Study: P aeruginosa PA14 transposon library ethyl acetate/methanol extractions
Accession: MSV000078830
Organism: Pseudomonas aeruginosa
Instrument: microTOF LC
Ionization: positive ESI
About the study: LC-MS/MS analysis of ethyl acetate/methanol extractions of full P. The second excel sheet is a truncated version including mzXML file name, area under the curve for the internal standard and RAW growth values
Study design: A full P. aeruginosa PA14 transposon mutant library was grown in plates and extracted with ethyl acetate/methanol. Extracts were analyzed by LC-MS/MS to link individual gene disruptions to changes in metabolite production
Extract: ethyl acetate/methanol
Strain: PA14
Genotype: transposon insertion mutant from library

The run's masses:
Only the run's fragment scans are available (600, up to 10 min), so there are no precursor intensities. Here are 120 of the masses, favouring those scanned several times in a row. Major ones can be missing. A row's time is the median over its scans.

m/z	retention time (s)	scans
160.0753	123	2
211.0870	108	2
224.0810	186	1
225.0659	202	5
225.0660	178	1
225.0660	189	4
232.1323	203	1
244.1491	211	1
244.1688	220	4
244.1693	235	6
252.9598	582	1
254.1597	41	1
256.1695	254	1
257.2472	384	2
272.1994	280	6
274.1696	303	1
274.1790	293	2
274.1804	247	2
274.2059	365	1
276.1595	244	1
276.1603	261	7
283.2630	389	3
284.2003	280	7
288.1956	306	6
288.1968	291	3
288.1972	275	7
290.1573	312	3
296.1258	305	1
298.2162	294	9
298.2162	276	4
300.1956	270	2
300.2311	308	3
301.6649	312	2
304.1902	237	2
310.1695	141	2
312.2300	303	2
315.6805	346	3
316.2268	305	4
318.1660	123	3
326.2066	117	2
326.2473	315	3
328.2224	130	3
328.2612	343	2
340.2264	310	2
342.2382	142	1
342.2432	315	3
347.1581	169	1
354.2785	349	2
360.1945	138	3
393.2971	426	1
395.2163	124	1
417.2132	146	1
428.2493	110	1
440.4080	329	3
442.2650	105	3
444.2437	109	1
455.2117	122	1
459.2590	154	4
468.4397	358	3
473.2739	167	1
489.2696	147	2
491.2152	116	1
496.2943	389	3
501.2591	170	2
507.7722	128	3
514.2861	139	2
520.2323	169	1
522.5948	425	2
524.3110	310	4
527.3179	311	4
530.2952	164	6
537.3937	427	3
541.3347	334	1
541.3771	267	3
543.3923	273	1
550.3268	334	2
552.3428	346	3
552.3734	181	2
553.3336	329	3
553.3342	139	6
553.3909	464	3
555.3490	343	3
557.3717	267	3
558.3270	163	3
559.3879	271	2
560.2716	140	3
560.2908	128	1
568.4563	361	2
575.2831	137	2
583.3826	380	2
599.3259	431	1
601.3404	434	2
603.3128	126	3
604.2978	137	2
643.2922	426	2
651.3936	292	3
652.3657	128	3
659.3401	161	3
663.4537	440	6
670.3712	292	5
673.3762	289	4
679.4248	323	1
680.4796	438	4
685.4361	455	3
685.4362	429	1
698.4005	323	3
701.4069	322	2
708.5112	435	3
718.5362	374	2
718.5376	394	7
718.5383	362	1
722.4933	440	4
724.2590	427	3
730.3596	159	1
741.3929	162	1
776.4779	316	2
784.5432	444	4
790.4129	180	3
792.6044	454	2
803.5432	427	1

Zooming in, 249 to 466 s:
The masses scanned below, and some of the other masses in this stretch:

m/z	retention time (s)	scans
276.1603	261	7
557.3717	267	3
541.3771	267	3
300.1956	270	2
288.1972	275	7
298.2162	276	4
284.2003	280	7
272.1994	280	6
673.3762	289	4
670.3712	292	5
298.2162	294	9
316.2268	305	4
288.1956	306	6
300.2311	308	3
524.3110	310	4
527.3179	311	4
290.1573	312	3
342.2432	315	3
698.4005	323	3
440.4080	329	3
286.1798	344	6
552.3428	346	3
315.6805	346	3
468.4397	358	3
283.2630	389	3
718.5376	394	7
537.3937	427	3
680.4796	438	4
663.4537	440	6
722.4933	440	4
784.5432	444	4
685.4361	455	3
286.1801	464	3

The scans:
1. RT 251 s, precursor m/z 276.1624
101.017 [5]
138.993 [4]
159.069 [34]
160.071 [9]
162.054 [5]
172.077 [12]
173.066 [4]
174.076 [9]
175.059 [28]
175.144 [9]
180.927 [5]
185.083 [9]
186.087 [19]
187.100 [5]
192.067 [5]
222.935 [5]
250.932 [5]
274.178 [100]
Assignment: The ion is C16H22NO3+. This scan alone may not settle the call. Some main peaks are unassigned, so the spectrum may be mixed.

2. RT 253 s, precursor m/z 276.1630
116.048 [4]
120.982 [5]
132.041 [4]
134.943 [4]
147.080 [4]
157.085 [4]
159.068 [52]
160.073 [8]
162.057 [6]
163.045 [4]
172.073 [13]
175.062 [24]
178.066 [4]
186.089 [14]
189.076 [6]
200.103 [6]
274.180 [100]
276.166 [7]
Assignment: Best ion formula, uncertain: C16H22NO3+. This scan alone may not settle the call. Some main peaks are unassigned, so the spectrum may be mixed.

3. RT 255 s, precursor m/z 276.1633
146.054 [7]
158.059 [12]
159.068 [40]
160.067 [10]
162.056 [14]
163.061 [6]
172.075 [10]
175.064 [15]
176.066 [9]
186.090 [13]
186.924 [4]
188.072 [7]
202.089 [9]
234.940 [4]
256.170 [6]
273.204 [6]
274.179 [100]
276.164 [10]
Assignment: Ion C16H22NO3+, likely [M+H]+ of C16H21NO3; structure open. Confidence 0.81. Likely class: Quinolines and derivatives. This scan alone may not settle the call.
Chance of each structure: 11% 2-heptyl-1,3-dihydroxyquinolin-4-one, CCCCCCCc1c(O)c(=O)c2ccccc2n1O as [M+H]+; 9% 1-hydroxy-2-(7-hydroxyheptyl)quinolin-1-ium-4-ol, OCCCCCCCc1cc(O)c2ccccc2[n+]1O as [M+H]+; 9% 3-hydroxy-2-(7-hydroxyheptyl)-1H-quinolin-4-one, OCCCCCCCc1nc2ccccc2c(O)c1O as [M+H]+ (in silico); 71% none of these
Peak assignments: 188.072 C11H10NO2+ (loss of C5H12O); 186.090 C12H12NO+ (loss of C4H10O2); 172.075 C11H10NO+ (loss of C5H12O2); 162.056 C9H8NO2+ (loss of C7H14O); 158.059 C10H8NO+ (loss of C6H14O2)

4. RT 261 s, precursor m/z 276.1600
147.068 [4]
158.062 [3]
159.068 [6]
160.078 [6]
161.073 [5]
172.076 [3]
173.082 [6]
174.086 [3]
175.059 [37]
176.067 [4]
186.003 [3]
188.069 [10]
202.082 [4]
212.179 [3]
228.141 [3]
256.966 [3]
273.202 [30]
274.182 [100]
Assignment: The ion is C16H22NO3+. Some main peaks are unassigned, so the spectrum may be mixed.

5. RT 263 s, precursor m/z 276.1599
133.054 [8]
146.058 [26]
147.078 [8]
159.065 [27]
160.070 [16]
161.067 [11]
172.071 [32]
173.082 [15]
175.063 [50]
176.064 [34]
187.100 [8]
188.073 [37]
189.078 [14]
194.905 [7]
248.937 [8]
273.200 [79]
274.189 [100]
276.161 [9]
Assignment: The ion is C16H22NO3+. This scan alone may not settle the call. Some main peaks are unassigned, so the spectrum may be mixed.

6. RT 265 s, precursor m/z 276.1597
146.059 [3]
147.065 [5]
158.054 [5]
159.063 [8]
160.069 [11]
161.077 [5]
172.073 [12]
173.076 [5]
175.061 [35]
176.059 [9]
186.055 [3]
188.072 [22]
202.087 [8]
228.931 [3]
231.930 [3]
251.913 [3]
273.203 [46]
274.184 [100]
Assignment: Ion C16H22NO3+, likely [M+H]+ of C16H21NO3; structure open. Some main peaks are unassigned, so the spectrum may be mixed.

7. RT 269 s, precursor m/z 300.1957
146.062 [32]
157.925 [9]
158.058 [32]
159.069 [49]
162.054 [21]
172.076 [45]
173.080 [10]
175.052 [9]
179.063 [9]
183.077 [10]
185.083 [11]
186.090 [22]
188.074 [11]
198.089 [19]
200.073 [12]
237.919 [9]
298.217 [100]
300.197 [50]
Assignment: The ion is C19H26NO2+. Confidence 0.95.
Chance of each structure for C19H25NO2 [M+H]+: 20% 1-hydroxy-3-methyl-2-[(E)-non-2-enyl]quinolin-4-one, CCCCCCC=CCc1c(C)c(=O)c2ccccc2n1O; 4% 2-[(E)-1-hydroxynon-2-enyl]-3-methyl-1H-quinolin-4-one, CCCCCCC=CC(O)c1[nH]c2ccccc2c(=O)c1C; 76% none of these
Peak assignments: 300.197 C19H26NO2+ (precursor); 200.073 C12H10NO2+ (loss of C7H16); 186.090 C12H12NO+ (loss of C7H14O); 172.076 C11H10NO+ (loss of C8H16O); 162.054 C9H8NO2+ (loss of C10H18); 146.062 C9H8NO+ (loss of C10H18O)

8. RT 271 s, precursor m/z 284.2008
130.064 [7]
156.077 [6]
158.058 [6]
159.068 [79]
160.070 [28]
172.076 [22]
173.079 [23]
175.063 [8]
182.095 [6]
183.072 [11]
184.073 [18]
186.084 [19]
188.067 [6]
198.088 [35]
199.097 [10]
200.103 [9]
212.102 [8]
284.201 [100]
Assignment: Ion C19H26NO+, likely [M+H]+ of C19H25NO; structure open.

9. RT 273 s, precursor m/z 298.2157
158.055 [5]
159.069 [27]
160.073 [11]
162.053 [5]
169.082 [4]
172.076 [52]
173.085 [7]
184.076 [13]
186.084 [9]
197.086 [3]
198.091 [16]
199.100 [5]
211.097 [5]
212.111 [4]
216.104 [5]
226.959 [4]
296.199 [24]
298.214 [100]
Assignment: Ion C20H28NO+, likely [M+H]+ of C20H27NO; structure open. Confidence 0.92. Likely class: Quinolines and derivatives.
Peak assignments: 298.214 C20H28NO+ (precursor); 198.091 C13H12NO+ (loss of C7H16); 184.076 C12H10NO+ (loss of C8H18); 172.076 C11H10NO+ (loss of C9H18)

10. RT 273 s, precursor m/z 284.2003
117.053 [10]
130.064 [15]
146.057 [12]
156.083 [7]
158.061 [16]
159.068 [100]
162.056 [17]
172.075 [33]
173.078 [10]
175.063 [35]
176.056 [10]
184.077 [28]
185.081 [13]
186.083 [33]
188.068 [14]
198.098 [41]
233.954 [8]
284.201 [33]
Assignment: Ion C19H26NO+, likely [M+H]+ of C19H25NO; structure open. Confidence 0.72. Likely class: Quinolines and derivatives. This scan alone may not settle the call.
Peak assignments: 284.201 C19H26NO+ (precursor); 184.077 C12H10NO+ (loss of C7H16); 172.075 C11H10NO+ (loss of C8H16); 158.061 C10H8NO+ (loss of C9H18); 130.064 C9H8N+ (loss of C10H18O)

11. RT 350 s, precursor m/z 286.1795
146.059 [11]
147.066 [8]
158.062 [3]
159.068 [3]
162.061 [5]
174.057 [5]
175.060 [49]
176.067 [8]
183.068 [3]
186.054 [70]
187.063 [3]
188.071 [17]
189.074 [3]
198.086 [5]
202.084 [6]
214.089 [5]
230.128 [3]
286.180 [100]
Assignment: Ion C18H24NO2+, likely [M+H]+ of C18H23NO2; structure open. Confidence 0.93. Likely class: Quinolines and derivatives.
Peak assignments: 286.180 C18H24NO2+ (precursor); 188.071 C11H10NO2+ (loss of C7H14); 186.054 C11H8NO2+ (loss of C7H16); 158.062 C10H8NO+ (loss of C8H16O); 146.059 C9H8NO+ (loss of C9H16O)

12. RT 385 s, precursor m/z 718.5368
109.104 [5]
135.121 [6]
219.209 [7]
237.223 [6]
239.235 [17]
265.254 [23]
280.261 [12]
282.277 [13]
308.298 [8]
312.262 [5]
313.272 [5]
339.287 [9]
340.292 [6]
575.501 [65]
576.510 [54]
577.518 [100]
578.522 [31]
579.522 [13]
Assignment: Ion C39H77NO8P+, likely [M+H]+ of C39H76NO8P; structure open. Confidence 0.94.
Peak assignments: 577.518 C37H69O4+ (loss of C2H8NO4P); 576.510 C33H71NO4P+ (loss of C6H6O4); 339.287 C21H39O3+; 313.272 C19H37O3+; 308.298 C20H38NO+; 282.277 C18H36NO+; 280.261 C18H34NO+; 265.254 C18H33O+; 239.235 C16H31O+; 237.223 C16H29O+; 219.209 C16H27+

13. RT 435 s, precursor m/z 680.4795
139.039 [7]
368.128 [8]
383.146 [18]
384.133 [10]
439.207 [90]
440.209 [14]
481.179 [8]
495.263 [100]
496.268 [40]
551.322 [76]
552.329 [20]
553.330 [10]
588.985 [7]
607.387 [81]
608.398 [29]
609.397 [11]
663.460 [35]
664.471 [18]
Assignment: The ion is C42H67NO4P+. Confidence 0.94. Likely class: Organic phosphoric acids and derivatives.
Peak assignments: 663.460 C42H64O4P+ (loss of NH3); 607.387 C38H56O4P+ (loss of C4H11N); 552.329 C33H47NO4P+ (loss of C9H20); 551.322 C34H48O4P+ (loss of C8H19N); 495.263 C30H40O4P+ (loss of C12H27N); 439.207 C26H32O4P+; 384.133 C21H23NO4P+

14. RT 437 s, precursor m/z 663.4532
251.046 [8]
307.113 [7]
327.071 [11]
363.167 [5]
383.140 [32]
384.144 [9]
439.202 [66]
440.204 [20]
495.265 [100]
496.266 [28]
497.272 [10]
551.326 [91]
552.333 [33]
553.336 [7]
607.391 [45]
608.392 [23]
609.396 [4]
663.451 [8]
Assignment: [M+H]+ of C42H63O4P, probably Tris(2,4-di-tert-butylphenyl)phosphate, CC(C)(C)c1ccc(OP(=O)(Oc2ccc(C(C)(C)C)cc2C(C)(C)C)Oc2ccc(C(C)(C)C)cc2C(C)(C)C)c(C(C)(C)C)c1. Confidence 0.84. Likely class: Organic phosphoric acids and derivatives.
Chance of each structure for C42H63O4P [M+H]+: 84% Tris(2,4-di-tert-butylphenyl)phosphate, CC(C)(C)c1ccc(OP(=O)(Oc2ccc(C(C)(C)C)cc2C(C)(C)C)Oc2ccc(C(C)(C)C)cc2C(C)(C)C)c(C(C)(C)C)c1; 16% none of these
Peak assignments: 663.451 C42H64O4P+ (precursor); 607.391 C38H56O4P+ (loss of C4H8); 551.326 C34H48O4P+ (loss of C8H16); 495.265 C30H40O4P+ (loss of C12H24); 439.202 C26H32O4P+; 383.140 C22H24O4P+; 307.113 C23H15O+; 251.046 C12H12O4P+

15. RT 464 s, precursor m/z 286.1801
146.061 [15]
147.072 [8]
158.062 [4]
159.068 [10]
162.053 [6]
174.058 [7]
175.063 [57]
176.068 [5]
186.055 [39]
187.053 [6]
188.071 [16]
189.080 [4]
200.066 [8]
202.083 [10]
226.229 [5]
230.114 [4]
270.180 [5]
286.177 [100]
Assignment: Ion C18H24NO2+, likely [M+H]+ of C18H23NO2; structure open. Confidence 0.92. Likely class: Quinolines and derivatives.
Peak assignments: 286.177 C18H24NO2+ (precursor); 188.071 C11H10NO2+ (loss of C7H14); 186.055 C11H8NO2+ (loss of C7H16); 162.053 C9H8NO2+ (loss of C9H16); 158.062 C10H8NO+ (loss of C8H16O); 146.061 C9H8NO+ (loss of C9H16O)

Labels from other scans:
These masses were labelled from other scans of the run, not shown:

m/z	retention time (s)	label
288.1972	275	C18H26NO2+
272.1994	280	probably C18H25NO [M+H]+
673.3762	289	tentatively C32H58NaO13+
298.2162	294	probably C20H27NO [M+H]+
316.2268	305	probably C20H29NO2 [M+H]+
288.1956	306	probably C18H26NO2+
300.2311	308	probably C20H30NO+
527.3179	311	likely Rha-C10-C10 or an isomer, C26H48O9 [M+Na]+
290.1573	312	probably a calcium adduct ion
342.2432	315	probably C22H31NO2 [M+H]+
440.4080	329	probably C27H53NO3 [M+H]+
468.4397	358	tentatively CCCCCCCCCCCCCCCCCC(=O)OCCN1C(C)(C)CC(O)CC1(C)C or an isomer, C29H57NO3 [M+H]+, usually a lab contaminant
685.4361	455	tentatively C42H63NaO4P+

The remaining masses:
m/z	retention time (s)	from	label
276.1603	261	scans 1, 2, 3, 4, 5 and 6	probably C16H21NO3 [M+H]+
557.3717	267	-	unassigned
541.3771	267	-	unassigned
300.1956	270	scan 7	C19H26NO2+
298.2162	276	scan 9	probably C20H27NO [M+H]+
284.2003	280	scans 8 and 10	probably C19H25NO [M+H]+
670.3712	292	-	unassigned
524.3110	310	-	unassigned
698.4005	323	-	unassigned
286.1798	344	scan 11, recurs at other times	probably C18H23NO2 [M+H]+ (perhaps background, or a peak's tail)
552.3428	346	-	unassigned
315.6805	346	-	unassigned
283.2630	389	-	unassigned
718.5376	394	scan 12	probably C39H76NO8P [M+H]+
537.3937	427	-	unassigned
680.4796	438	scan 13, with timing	probably [M+NH4]+ of the molecule that gives 663.4537 (likely Tris(2,4-di-tert-butylphenyl)phosphate), usually a lab contaminant
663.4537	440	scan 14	likely Tris(2,4-di-tert-butylphenyl)phosphate, C42H63O4P [M+H]+, usually a lab contaminant
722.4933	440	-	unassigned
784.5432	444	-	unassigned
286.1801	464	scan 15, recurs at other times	probably C18H23NO2 [M+H]+ (perhaps background, or a peak's tail)

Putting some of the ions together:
- At 440 s, 2 masses probably come from one molecule, likely Tris(2,4-di-tert-butylphenyl)phosphate (C42H63O4P), usually a lab contaminant: 663.4537 [M+H]+ and 680.4796 [M+NH4]+.